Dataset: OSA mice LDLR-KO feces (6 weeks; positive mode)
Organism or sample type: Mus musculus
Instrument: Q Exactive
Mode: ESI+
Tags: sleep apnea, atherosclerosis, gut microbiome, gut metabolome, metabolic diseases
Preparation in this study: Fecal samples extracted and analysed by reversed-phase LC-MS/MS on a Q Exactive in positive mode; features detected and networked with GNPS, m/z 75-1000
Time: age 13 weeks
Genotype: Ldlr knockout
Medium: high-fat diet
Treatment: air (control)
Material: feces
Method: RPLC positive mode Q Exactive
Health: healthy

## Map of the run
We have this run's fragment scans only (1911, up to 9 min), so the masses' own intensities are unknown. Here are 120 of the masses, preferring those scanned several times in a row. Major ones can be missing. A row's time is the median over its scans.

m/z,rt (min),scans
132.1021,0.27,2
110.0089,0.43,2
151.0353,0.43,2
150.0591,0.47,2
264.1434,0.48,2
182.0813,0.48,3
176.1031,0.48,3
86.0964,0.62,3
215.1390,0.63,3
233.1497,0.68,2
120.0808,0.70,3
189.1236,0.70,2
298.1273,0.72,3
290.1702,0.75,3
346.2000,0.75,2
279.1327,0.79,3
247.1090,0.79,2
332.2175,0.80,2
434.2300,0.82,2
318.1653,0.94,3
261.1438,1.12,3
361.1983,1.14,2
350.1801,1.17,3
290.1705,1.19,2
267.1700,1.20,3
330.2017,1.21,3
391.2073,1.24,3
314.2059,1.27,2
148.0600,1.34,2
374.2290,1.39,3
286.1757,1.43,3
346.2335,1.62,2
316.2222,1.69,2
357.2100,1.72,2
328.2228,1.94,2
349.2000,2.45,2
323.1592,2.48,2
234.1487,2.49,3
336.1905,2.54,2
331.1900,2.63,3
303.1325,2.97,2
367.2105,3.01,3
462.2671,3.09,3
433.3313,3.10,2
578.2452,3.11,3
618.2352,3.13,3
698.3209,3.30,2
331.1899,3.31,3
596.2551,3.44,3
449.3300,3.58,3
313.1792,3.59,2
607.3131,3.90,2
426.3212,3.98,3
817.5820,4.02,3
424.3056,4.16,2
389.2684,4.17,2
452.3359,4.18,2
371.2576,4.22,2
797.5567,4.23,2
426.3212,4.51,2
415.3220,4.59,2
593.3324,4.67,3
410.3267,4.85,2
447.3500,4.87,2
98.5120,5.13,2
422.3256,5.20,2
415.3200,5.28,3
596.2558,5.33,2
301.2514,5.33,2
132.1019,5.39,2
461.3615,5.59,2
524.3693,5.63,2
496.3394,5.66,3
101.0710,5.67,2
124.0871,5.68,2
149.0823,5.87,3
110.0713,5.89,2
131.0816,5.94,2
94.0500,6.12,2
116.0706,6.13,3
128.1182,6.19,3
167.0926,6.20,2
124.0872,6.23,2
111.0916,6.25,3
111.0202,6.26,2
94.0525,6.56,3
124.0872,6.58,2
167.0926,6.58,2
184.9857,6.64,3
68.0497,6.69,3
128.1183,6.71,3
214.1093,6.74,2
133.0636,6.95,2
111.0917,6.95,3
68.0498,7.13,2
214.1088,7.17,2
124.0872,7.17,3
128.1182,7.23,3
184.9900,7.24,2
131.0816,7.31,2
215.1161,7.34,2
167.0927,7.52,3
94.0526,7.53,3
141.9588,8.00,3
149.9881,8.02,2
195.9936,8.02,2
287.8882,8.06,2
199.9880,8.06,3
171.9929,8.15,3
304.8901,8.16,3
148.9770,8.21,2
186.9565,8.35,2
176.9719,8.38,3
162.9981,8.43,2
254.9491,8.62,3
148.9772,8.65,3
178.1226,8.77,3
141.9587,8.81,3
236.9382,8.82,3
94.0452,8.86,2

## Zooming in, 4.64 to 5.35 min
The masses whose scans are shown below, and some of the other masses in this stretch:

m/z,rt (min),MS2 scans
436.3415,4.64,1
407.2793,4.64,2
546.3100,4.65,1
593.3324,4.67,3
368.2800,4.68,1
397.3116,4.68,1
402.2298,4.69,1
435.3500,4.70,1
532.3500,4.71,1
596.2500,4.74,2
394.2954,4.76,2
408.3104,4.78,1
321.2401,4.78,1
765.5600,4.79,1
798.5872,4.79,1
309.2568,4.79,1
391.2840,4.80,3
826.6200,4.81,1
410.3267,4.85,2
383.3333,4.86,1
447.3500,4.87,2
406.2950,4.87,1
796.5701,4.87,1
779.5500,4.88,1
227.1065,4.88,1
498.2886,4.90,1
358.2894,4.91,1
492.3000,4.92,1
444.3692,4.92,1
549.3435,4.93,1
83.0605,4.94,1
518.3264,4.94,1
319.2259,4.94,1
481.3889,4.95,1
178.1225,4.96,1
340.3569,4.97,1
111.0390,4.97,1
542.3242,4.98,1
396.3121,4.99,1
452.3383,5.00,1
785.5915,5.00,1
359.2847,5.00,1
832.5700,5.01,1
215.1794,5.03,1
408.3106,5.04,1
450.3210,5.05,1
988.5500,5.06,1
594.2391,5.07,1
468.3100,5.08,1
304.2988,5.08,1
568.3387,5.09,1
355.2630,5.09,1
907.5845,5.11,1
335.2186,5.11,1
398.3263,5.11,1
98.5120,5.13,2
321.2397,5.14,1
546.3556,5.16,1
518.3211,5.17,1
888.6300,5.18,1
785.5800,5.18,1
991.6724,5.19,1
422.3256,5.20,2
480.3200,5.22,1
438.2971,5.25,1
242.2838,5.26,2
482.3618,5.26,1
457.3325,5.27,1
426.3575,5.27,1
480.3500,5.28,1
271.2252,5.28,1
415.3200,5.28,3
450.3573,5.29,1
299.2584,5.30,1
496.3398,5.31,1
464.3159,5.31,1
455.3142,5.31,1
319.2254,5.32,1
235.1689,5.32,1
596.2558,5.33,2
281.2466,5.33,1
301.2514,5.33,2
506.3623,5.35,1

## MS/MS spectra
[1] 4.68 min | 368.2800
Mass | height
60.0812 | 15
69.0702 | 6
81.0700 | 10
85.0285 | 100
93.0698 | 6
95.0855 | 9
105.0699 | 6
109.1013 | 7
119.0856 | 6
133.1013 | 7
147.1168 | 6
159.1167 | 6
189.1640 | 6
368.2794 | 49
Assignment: Ion formula C21H38NO4+; adduct and structure open. (p = 1.00).
Peaks: 60.0812 C3H10N+ | 69.0702 C5H9+ | 81.0700 C6H9+ | 85.0285 C4H5O2+ | 93.0698 C7H9+ | 95.0855 C7H11+ | 105.0699 C8H9+ | 109.1013 C8H13+ | 119.0856 C9H11+ | 133.1013 C10H13+ | 147.1168 C11H15+ | 159.1167 C12H15+ | 189.1640 C14H21+ | 368.2794 C21H38NO4+ (precursor)

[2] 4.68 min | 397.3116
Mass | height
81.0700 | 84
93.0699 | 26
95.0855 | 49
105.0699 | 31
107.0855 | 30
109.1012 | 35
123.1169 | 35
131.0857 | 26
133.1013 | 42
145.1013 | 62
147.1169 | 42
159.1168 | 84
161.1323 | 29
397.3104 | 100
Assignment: Ion formula C27H41O2+; adduct and structure open. (p = 1.00). Class: Steroids and steroid derivatives.
Peaks: 81.0700 C6H9+ | 93.0699 C7H9+ | 95.0855 C7H11+ | 105.0699 C8H9+ | 107.0855 C8H11+ | 109.1012 C8H13+ | 123.1169 C9H15+ | 131.0857 C10H11+ | 133.1013 C10H13+ | 145.1013 C11H13+ | 147.1169 C11H15+ | 159.1168 C12H15+ | 161.1323 C12H17+ | 397.3104 C27H41O2+ (precursor)

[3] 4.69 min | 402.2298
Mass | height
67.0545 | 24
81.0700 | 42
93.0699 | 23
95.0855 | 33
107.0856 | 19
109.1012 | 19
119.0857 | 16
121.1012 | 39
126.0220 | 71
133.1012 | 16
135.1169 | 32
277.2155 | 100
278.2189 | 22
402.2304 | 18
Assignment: A weak lead: FA 18:3;O amide of taurine, C20H35NO5S, [M+H]+. (p = 0.62).
Peaks: 67.0545 C5H7+ | 81.0700 C6H9+ | 93.0699 C7H9+ | 95.0855 C7H11+ | 107.0856 C8H11+ | 109.1012 C8H13+ | 119.0857 C9H11+ | 121.1012 C9H13+ | 126.0220 C2H8NO3S+ | 133.1012 C10H13+ | 135.1169 C10H15+ | 277.2155 C18H29O2+ | 402.2304 C20H36NO5S+ (precursor)

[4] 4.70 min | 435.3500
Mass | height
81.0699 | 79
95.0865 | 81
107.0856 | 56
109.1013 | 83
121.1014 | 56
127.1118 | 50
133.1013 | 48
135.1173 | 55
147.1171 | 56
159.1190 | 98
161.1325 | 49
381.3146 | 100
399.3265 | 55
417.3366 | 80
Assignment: Ion formula C27H47O4+; adduct and structure open. (p = 1.00).
Peaks: 81.0699 C6H9+ | 95.0865 C7H11+ | 107.0856 C8H11+ | 109.1013 C8H13+ | 121.1014 C9H13+ | 127.1118 C8H15O+ | 133.1013 C10H13+ | 135.1173 C10H15+ | 147.1171 C11H15+ | 161.1325 C12H17+ | 381.3146 C27H41O+ (3 H2O lost) | 399.3265 C27H43O2+ (2 H2O lost) | 417.3366 C27H45O3+ (H2O lost)

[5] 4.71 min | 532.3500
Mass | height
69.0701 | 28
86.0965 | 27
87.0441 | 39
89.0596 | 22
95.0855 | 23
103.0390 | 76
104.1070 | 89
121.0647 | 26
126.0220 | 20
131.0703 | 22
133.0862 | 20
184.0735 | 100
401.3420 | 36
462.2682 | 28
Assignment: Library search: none. No formula scored well. Fragments with one fitting formula: 104.1070 C5H14NO+, 103.0390 C4H7O3+, 95.0855 C7H11+, 89.0596 C4H9O2+, 87.0441 C4H7O2+, 86.0965 C5H12N+, 69.0701 C5H9+. Possible markers: 104.1070 (choline), 89.0596 (polyethylene glycol unit).

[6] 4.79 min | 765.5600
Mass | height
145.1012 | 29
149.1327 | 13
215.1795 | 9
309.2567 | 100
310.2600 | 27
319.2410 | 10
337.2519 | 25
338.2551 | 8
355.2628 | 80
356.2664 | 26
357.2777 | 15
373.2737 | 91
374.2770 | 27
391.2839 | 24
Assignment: Best ion formula, uncertain: C48H77O7+. (p = 0.66).
Ranked candidates for C48H76O7 [M+H]+: 0.29 CC(CCC(=O)OC1CCC2(C)C(CCC3C2CC(O)C2(C)C(C(C)CCC(=O)O)CCC32)C1)C1CCC2C3CCC4CC(O)CCC4(C)C3CC(=O)C12C | 0.04 CC(CCC(=O)O)C1CCC2C3C(O)CC4CC(OC(=O)CCC(C)C5CCC6C7CCC8CC(O)CCC8(C)C7CC(=O)C56C)CCC4(C)C3CCC12C (in silico) | 0.67 none of these
Peaks: 145.1012 C11H13+ | 149.1327 C11H17+ | 215.1795 C16H23+ | 309.2567 C23H33+ | 319.2410 C24H31+ | 337.2519 C24H33O+ | 355.2628 C24H35O2+ | 357.2777 C24H37O2+ | 373.2737 C24H37O3+ | 391.2839 C24H39O4+

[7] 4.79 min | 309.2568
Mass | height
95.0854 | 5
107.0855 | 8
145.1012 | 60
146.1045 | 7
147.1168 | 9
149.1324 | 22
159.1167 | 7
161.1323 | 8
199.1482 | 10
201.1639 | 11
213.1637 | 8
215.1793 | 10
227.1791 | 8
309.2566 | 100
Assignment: Ion formula C23H33+; adduct and structure open. Possibly formed in the source. (p = 0.91).
Peaks: 95.0854 C7H11+ | 107.0855 C8H11+ | 145.1012 C11H13+ | 147.1168 C11H15+ | 149.1324 C11H17+ | 159.1167 C12H15+ | 161.1323 C12H17+ | 199.1482 C15H19+ | 201.1639 C15H21+ | 213.1637 C16H21+ (C7H12 lost) | 215.1793 C16H23+ (C7H10 lost) | 227.1791 C17H23+ (C6H10 lost) | 309.2566 C23H33+ (precursor)

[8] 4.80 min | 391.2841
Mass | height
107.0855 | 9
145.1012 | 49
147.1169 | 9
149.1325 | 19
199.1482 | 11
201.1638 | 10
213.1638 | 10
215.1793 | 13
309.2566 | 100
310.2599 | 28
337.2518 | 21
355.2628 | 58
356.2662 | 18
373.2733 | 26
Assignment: C24H38O4, seen as [M+H]+. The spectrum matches 12-Ketolithocholic acid, OC(=O)CCC(C)C1CCC2C3CCC4CC(O)CCC4(C)C3CC(=O)C12C (MSI level 2).
Peaks: 107.0855 C8H11+ | 145.1012 C11H13+ | 147.1169 C11H15+ | 149.1325 C11H17+ | 199.1482 C15H19+ | 201.1638 C15H21+ | 213.1638 C16H21+ | 215.1793 C16H23+ | 309.2566 C23H33+ | 337.2518 C24H33O+ (3 H2O lost) | 355.2628 C24H35O2+ (2 H2O lost) | 373.2733 C24H37O3+ (H2O lost)

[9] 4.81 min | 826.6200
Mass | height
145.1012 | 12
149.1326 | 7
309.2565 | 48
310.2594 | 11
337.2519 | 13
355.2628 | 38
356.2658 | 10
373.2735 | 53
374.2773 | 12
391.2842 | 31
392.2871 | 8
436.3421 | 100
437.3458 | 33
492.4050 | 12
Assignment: Best ion formula, uncertain: C50H84NO8+. Another ion of the same compound would help confirm this. (p = 0.66).
Peaks: 145.1012 C11H13+ | 149.1326 C11H17+ | 309.2565 C23H33+ | 337.2519 C24H33O+ | 355.2628 C24H35O2+ | 373.2735 C24H37O3+ | 391.2842 C24H39O4+ | 436.3421 C26H46NO4+ | 492.4050 C30H54NO4+

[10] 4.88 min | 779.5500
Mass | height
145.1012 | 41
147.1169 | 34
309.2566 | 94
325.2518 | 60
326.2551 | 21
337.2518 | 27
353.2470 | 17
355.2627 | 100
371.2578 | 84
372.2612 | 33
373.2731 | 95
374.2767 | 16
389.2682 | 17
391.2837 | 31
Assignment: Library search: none. No formula scored well. Fragments with one fitting formula: 147.1169 C11H15+, 145.1012 C11H13+.

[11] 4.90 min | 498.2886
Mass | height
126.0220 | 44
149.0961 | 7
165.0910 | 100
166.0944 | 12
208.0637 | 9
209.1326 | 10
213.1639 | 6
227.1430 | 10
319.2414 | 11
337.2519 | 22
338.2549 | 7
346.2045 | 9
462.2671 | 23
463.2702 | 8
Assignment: Ion formula C26H44NO6S+; adduct and structure open. (p = 0.98).
Peaks: 126.0220 C2H8NO3S+ | 149.0961 C10H13O+ | 165.0910 C10H13O2+ | 208.0637 C7H14NO4S+ | 209.1326 C16H17+ | 213.1639 C16H21+ | 227.1430 C16H19O+ | 319.2414 C24H31+ | 337.2519 C24H33O+ | 346.2045 C17H32NO4S+ | 462.2671 C26H40NO4S+ (2 H2O lost)

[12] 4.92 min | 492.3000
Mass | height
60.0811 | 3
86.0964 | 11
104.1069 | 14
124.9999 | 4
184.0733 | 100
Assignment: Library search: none. No formula scored well. Fragments with one fitting formula: 104.1069 C5H14NO+, 86.0964 C5H12N+.

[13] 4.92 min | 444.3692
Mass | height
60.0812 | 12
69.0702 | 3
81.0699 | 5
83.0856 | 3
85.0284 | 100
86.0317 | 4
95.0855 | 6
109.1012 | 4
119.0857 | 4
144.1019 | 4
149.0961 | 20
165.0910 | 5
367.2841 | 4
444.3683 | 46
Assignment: CAR 18:0;O, C25H49NO5, [M+H]+; acylcarnitine by its class-specific fragments.
Peaks: 60.0812 C3H10N+ | 81.0699 C6H9+ | 85.0284 C4H5O2+ | 95.0855 C7H11+ | 119.0857 C9H11+ | 149.0961 C10H13O+ | 165.0910 C10H13O2+ | 444.3683 C25H50NO5+ (precursor)

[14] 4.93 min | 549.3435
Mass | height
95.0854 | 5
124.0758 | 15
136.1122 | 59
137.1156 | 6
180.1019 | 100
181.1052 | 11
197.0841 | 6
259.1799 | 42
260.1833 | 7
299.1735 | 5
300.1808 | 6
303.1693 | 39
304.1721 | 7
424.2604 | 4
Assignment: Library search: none. No formula scored well. Fragments with one fitting formula: 136.1122 C9H14N+, 95.0854 C7H11+.

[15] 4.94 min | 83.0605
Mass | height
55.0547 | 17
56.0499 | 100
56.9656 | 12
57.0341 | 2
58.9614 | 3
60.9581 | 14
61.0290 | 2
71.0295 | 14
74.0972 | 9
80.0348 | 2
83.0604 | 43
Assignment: Likely formula C4H6N2 ([M+H]+, ion C4H7N2+). (p = 0.94).
Ranked candidates for C4H6N2 [M+H]+: 0.34 Fomepizole, Cc1cn[nH]c1 | 0.06 4-methylimidazole, Cc1cnc[nH]1 | 0.60 none of these
Peaks: 56.0499 C3H6N+ (HCN lost) | 83.0604 C4H7N2+ (precursor)

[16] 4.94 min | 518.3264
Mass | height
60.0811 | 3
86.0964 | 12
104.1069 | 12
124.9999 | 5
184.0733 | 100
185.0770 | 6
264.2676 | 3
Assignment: Lipid: LPC 18:3 (C26H48NO7P, [M+H]+).
Peaks: 86.0964 C5H12N+ | 104.1069 C5H14NO+ | 124.9999 C2H6O4P+ | 184.0733 C5H15NO4P+

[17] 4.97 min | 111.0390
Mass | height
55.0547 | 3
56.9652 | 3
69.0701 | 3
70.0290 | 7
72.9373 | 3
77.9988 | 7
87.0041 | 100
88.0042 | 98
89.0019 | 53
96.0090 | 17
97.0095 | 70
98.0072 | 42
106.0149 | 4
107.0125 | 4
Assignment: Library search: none. No formula scored well.

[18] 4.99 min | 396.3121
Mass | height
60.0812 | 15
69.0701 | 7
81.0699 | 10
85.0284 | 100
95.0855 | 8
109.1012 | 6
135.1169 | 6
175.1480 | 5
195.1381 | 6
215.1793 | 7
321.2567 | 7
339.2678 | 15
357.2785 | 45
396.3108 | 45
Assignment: Ion formula C23H42NO4+; adduct and structure open. (p = 1.00). Class: Fatty Acyls.
Peaks: 60.0812 C3H10N+ | 69.0701 C5H9+ | 81.0699 C6H9+ | 85.0284 C4H5O2+ | 95.0855 C7H11+ | 109.1012 C8H13+ | 135.1169 C10H15+ | 175.1480 C13H19+ | 195.1381 C12H19O2+ | 215.1793 C16H23+ | 396.3108 C23H42NO4+ (precursor)

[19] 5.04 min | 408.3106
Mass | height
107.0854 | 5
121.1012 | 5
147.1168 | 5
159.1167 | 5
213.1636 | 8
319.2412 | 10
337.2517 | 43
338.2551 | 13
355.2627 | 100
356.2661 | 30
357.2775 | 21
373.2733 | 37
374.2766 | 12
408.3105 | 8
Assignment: Tentatively 7alpha-hydroxy-3-oxo-5beta-cholan-24-oate, CC(CCC(=O)O)C1CCC2C3C(O)CC4CC(=O)CCC4(C)C3CCC12C or a related isomer (C24H38O4, [M+NH4]+). (p = 0.69).
Ranked candidates for C24H38O4 [M+NH4]+: 0.42 7alpha-hydroxy-3-oxo-5beta-cholan-24-oate, CC(CCC(=O)O)C1CCC2C3C(O)CC4CC(=O)CCC4(C)C3CCC12C | 0.24 12alpha-hydroxy-3-oxo-5beta-cholan-24-oate, CC(CCC(=O)O)C1CCC2C3CCC4CC(=O)CCC4(C)C3CC(O)C12C | 0.06 3beta-Hydroxy-11-oxo-5beta-cholan-24-oic Acid, CC(CCC(=O)O)C1CCC2C3CCC4CC(O)CCC4(C)C3C(=O)CC12C | 0.05 CC(CCC(=O)O)C1CCC2C3CC(=O)C4CC(O)CCC4(C)C3CCC12C | 0.23 none of these
Peaks: 107.0854 C8H11+ | 121.1012 C9H13+ | 147.1168 C11H15+ | 159.1167 C12H15+ | 213.1636 C16H21+ | 319.2412 C24H31+ | 337.2517 C24H33O+ | 355.2627 C24H35O2+ (2 H2O + NH3 lost) | 373.2733 C24H37O3+ (H2O + NH3 lost) | 408.3105 C24H42NO4+ (precursor)

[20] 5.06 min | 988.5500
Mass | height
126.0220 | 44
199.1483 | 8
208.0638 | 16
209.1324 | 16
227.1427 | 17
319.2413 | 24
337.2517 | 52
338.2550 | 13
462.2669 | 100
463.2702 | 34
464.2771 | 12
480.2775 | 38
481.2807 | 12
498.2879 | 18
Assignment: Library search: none. No formula scored well.

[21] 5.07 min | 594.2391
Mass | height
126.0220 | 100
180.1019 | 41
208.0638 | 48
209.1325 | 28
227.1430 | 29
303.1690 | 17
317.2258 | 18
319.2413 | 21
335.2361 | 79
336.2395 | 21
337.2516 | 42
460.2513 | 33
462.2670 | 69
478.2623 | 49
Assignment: Best ion formula, uncertain: C26H44NO10S2+. (p = 0.64).
Peaks: 126.0220 C2H8NO3S+ | 180.1019 C10H14NO2+ | 208.0638 C7H14NO4S+ | 209.1325 C16H17+ | 227.1430 C16H19O+ | 317.2258 C24H29+ | 319.2413 C24H31+ | 335.2361 C24H31O+ | 337.2516 C24H33O+ | 460.2513 C22H38NO9+

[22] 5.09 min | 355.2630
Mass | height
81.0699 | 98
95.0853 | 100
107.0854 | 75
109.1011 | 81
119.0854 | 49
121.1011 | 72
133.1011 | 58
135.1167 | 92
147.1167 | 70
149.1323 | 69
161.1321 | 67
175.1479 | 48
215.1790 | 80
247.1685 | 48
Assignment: Comes out with scan 19, and together they fit one molecule, C24H38O4, as [M+NH4]+ there and [M+H-2H2O]+ here. The ion is then C24H35O2+.
Peaks: 81.0699 C6H9+ | 95.0853 C7H11+ | 107.0854 C8H11+ | 109.1011 C8H13+ | 119.0854 C9H11+ | 121.1011 C9H13+ | 133.1011 C10H13+ | 135.1167 C10H15+ | 147.1167 C11H15+ | 149.1323 C11H17+ | 161.1321 C12H17+ | 175.1479 C13H19+ | 215.1790 C16H23+ | 247.1685 C16H23O2+

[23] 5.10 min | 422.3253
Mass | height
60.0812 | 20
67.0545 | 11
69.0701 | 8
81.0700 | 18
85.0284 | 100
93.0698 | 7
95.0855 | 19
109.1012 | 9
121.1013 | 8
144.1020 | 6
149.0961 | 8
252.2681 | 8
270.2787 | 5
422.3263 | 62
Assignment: Ion formula C25H44NO4+; adduct and structure open. (p = 1.00).
Peaks: 60.0812 C3H10N+ | 67.0545 C5H7+ | 69.0701 C5H9+ | 81.0700 C6H9+ | 85.0284 C4H5O2+ | 93.0698 C7H9+ | 95.0855 C7H11+ | 109.1012 C8H13+ | 121.1013 C9H13+ | 144.1020 C7H14NO2+ | 149.0961 C10H13O+ | 252.2681 C17H34N+ | 270.2787 C17H36NO+ | 422.3263 C25H44NO4+ (precursor)

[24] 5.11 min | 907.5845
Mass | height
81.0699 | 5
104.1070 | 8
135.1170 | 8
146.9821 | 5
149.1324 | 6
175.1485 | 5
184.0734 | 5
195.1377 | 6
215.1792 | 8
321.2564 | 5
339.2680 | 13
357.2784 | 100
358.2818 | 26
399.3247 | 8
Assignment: Best ion formula, uncertain: C42H89N2O14P2+. Another ion of the same compound would help confirm this. (p = 0.59).
Peaks: 81.0699 C6H9+ | 104.1070 C5H14NO+ | 135.1170 C10H15+ | 149.1324 C11H17+ | 175.1485 C13H19+ | 184.0734 C5H15NO4P+ | 195.1377 C12H19O2+ | 215.1792 C16H23+

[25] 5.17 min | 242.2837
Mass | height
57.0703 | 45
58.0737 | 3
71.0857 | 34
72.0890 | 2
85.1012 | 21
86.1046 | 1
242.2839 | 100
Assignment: Ion formula C16H36N+; adduct and structure open. (p = 1.00).
Peaks: 57.0703 C4H9+ | 71.0857 C5H11+ | 85.1012 C6H13+ | 242.2839 C16H36N+ (precursor)

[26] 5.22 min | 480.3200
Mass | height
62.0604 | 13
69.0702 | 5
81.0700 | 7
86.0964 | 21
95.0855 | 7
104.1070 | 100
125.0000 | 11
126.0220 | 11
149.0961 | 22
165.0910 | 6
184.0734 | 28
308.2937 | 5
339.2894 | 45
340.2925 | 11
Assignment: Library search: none. No formula scored well. Fragments with one fitting formula: 104.1070 C5H14NO+, 95.0855 C7H11+, 86.0964 C5H12N+, 81.0700 C6H9+, 69.0702 C5H9+, 62.0604 C2H8NO+. Possible markers: 104.1070 (choline).

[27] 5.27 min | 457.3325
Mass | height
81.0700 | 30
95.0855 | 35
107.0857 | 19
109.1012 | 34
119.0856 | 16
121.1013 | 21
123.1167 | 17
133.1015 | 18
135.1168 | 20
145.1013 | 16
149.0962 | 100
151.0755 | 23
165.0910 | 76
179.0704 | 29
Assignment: Likely formula C29H44O4 ([M+H]+, ion C29H45O4+). A better scan would help confirm this. (p = 0.71).
Ranked candidates for C29H44O4 [M+H]+: 0.12 CC(=CCCC(C)=CCCC1(C)CCc2c(C)c(O)c(C)c(C)c2O1)CCC=C(CO)CO | 0.04 CC(=CCCC1(C)CCc2c(C)c(O)c(C)c(C)c2O1)CCC=C(C)CCCC(C)C(=O)O (in silico) | 0.84 none of these
Peaks: 81.0700 C6H9+ | 95.0855 C7H11+ | 107.0857 C8H11+ | 109.1012 C8H13+ | 119.0856 C9H11+ | 121.1013 C9H13+ | 123.1167 C9H15+ | 133.1015 C10H13+ | 135.1168 C10H15+ | 145.1013 C11H13+ | 149.0962 C10H13O+ | 151.0755 C9H11O2+ | 165.0910 C10H13O2+ | 179.0704 C10H11O3+

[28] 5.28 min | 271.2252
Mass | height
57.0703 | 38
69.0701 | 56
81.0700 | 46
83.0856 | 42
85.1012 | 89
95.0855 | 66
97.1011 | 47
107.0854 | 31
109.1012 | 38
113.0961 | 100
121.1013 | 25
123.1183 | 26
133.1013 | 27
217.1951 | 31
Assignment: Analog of FA 18:2;O; mass difference -26.0157, -C2H2. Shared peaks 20, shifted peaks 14. Likely C16H30O3, observed as [M+H]+. Likely change: C2H2 fewer. The link is tentative.
Peaks: 57.0703 C4H9+ | 69.0701 C5H9+ | 81.0700 C6H9+ | 83.0856 C6H11+ | 85.1012 C6H13+ | 95.0855 C7H11+ | 97.1011 C7H13+ | 107.0854 C8H11+ | 109.1012 C8H13+ | 113.0961 C7H13O+ | 121.1013 C9H13+ | 133.1013 C10H13+ | 217.1951 C16H25+ (3 H2O lost)

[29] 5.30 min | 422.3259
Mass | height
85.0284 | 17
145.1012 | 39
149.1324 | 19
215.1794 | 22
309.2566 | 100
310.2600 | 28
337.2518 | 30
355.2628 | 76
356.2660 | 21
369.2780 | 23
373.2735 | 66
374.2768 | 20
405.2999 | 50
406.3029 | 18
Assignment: methyl (3alpha)-3-hydroxy-12-oxocholan-24-oate, COC(=O)CCC(C)C1CCC2C3CCC4CC(O)CCC4(C)C3CC(=O)C12C or a close isomer (C25H40O4, [M+NH4]+). (p = 0.91).
Ranked candidates for C25H40O4 [M+NH4]+: 0.36 methyl (3alpha)-3-hydroxy-12-oxocholan-24-oate, COC(=O)CCC(C)C1CCC2C3CCC4CC(O)CCC4(C)C3CC(=O)C12C | 0.09 COC1CCC2(C)C(CCC3C2CC(=O)C2(C)C(C(C)CCC(=O)O)CCC32)C1 | 0.03 COC(=O)CCC(C)C1CCC2C3CCC4CCCCC4(C)C3C(O)C(=O)C12C | 0.52 none of these
Peaks: 85.0284 C4H5O2+ | 145.1012 C11H13+ | 149.1324 C11H17+ | 215.1794 C16H23+ | 309.2566 C23H33+ | 337.2518 C24H33O+ | 355.2628 C24H35O2+ | 369.2780 C25H37O2+ (2 H2O + NH3 lost) | 373.2735 C24H37O3+ | 405.2999 C25H41O4+ (NH3 lost)

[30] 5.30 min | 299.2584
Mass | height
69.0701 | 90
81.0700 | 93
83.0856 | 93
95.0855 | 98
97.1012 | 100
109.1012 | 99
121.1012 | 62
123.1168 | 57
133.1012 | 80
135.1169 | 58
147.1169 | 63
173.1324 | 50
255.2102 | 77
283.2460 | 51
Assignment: Ion formula C18H35O3+; adduct and structure open. (p = 1.00).
Ranked candidates for C18H34O3 [M+H]+: 0.20 FA 18:1+1O, CCCCCCCCC1OC1CCCCCCCC(=O)O | 0.80 none of these
Peaks: 69.0701 C5H9+ | 81.0700 C6H9+ | 83.0856 C6H11+ | 95.0855 C7H11+ | 97.1012 C7H13+ | 109.1012 C8H13+ | 121.1012 C9H13+ | 123.1168 C9H15+ | 133.1012 C10H13+ | 135.1169 C10H15+ | 147.1169 C11H15+

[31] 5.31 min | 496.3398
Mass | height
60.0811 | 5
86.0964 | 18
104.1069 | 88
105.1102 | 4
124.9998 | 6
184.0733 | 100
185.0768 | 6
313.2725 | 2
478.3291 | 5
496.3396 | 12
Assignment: LPC 16:0, C24H50NO7P, [M+H]+; lysophosphatidylcholine by its class-specific fragments.
Peaks: 60.0811 C3H10N+ | 86.0964 C5H12N+ | 104.1069 C5H14NO+ | 124.9998 C2H6O4P+ | 184.0733 C5H15NO4P+ | 478.3291 C24H49NO6P+ (H2O lost) | 496.3396 C24H51NO7P+ (precursor)

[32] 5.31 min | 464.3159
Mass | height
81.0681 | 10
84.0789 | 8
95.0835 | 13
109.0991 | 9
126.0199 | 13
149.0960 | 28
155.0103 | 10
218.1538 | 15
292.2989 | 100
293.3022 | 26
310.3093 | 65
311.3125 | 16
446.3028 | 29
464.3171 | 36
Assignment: [M+H]+ of LPE O-18:2, C23H46NO6P. (p = 0.93).
Peaks: 149.0960 C10H13O+ | 155.0103 C3H8O5P+ | 218.1538 C14H20NO+ | 292.2989 C20H38N+ | 310.3093 C20H40NO+ | 446.3028 C23H45NO5P+ (H2O lost) | 464.3171 C23H47NO6P+ (precursor)

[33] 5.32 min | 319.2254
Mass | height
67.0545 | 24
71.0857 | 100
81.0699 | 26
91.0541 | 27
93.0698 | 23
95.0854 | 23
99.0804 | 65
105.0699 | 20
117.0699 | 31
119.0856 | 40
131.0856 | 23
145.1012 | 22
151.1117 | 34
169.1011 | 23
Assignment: Ion formula C20H31O3+; adduct and structure open. (p = 1.00).
Peaks: 67.0545 C5H7+ | 71.0857 C5H11+ | 81.0699 C6H9+ | 91.0541 C7H7+ | 93.0698 C7H9+ | 95.0854 C7H11+ | 99.0804 C6H11O+ | 105.0699 C8H9+ | 117.0699 C9H9+ | 119.0856 C9H11+ | 131.0856 C10H11+ | 145.1012 C11H13+ | 151.1117 C10H15O+ | 169.1011 C13H13+

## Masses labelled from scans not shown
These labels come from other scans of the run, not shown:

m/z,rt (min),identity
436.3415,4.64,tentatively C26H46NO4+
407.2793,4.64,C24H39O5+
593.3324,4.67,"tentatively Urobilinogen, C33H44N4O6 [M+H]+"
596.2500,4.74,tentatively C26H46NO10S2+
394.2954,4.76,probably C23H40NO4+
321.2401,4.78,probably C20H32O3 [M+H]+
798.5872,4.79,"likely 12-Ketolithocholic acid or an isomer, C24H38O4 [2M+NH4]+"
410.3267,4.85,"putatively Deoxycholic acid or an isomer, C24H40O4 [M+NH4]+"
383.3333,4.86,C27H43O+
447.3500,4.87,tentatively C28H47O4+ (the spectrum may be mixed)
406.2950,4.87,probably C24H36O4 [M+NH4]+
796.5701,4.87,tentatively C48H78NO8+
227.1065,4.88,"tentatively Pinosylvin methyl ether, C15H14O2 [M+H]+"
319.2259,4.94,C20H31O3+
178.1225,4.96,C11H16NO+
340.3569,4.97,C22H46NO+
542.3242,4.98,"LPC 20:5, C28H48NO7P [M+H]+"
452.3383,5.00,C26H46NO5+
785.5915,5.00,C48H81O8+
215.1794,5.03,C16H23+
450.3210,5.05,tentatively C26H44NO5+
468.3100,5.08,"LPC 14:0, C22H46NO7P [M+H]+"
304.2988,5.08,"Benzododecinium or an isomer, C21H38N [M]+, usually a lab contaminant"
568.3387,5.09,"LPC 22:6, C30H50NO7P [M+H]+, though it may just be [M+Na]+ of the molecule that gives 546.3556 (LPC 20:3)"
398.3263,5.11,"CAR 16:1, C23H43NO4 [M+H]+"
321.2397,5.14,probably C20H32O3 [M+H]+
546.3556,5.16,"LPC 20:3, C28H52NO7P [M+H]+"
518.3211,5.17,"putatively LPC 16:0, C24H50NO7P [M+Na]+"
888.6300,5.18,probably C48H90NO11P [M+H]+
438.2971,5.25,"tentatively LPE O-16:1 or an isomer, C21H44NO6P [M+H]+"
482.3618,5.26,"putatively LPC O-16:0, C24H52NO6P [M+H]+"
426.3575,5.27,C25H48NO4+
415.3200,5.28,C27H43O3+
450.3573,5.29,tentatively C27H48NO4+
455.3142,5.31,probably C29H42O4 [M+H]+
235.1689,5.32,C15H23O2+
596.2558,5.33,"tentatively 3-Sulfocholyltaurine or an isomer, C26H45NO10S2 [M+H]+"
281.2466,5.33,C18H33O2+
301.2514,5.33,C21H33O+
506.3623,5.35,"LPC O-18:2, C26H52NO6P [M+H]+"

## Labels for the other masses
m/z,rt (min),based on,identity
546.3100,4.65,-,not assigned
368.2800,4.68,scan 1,C21H38NO4+
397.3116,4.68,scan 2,C27H41O2+
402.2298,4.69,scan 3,"tentatively FA 18:3;O amide of taurine, C20H35NO5S [M+H]+"
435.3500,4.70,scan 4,C27H47O4+
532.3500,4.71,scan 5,not assigned
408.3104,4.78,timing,probably [M+NH4]+ of the molecule that gives 798.5872 (likely 12-Ketolithocholic acid or an isomer)
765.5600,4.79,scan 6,tentatively C48H77O7+
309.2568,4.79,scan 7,probably C23H33+
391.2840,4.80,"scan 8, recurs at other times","putatively 12-Ketolithocholic acid, C24H38O4 [M+H]+ (perhaps background, or a peak's tail)"
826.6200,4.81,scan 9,tentatively C50H84NO8+
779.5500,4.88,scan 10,not assigned
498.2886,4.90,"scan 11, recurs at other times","C26H44NO6S+ (perhaps background, or a peak's tail)"
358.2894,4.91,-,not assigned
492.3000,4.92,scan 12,not assigned
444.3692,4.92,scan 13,"CAR 18:0;O, C25H49NO5 [M+H]+"
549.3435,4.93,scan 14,not assigned
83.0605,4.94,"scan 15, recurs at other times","probably C4H6N2 [M+H]+ (perhaps background, or a peak's tail)"
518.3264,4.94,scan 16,"LPC 18:3, C26H48NO7P [M+H]+"
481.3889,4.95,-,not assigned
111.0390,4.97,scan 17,not assigned
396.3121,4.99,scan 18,C23H42NO4+
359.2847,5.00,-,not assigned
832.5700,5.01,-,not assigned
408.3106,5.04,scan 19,"tentatively 7alpha-hydroxy-3-oxo-5beta-cholan-24-oate or an isomer, C24H38O4 [M+NH4]+"
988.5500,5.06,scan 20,not assigned
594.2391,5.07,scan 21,tentatively C26H44NO10S2+
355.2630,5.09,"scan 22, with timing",probably [M+H-2H2O]+ of the molecule that gives 408.3106 (tentatively 7alpha-hydroxy-3-oxo-5beta-cholan-24-oate or an isomer)
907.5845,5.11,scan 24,tentatively C42H89N2O14P2+
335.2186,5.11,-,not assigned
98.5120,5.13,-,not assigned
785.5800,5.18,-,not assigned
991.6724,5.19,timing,probably [2M+H]+ of the molecule that gives 518.3211 (putatively LPC 16:0)
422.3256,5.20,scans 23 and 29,"methyl (3alpha)-3-hydroxy-12-oxocholan-24-oate or an isomer, C25H40O4 [M+NH4]+"
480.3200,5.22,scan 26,not assigned
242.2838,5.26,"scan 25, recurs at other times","C16H36N+ (perhaps background, or a peak's tail)"
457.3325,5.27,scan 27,probably C29H44O4 [M+H]+
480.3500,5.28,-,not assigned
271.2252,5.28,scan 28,probably C16H30O3 [M+H]+
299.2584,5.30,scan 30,C18H35O3+
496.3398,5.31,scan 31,"LPC 16:0, C24H50NO7P [M+H]+"
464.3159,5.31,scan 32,"LPE O-18:2, C23H46NO6P [M+H]+"
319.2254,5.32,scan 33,C20H31O3+

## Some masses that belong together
- At 4.79 min, 2 masses probably come from one molecule, likely 12-Ketolithocholic acid or an isomer (C24H38O4): 798.5872 [2M+NH4]+ and 408.3104 [M+NH4]+.
- At 5.04 min, 2 masses probably come from one molecule, tentatively 7alpha-hydroxy-3-oxo-5beta-cholan-24-oate or an isomer (C24H38O4): 408.3106 [M+NH4]+ and 355.2630 [M+H-2H2O]+.
- At 5.17 min, 2 masses probably come from one molecule, putatively LPC 16:0 (C24H50NO7P): 518.3211 [M+Na]+ and 991.6724 [2M+H]+.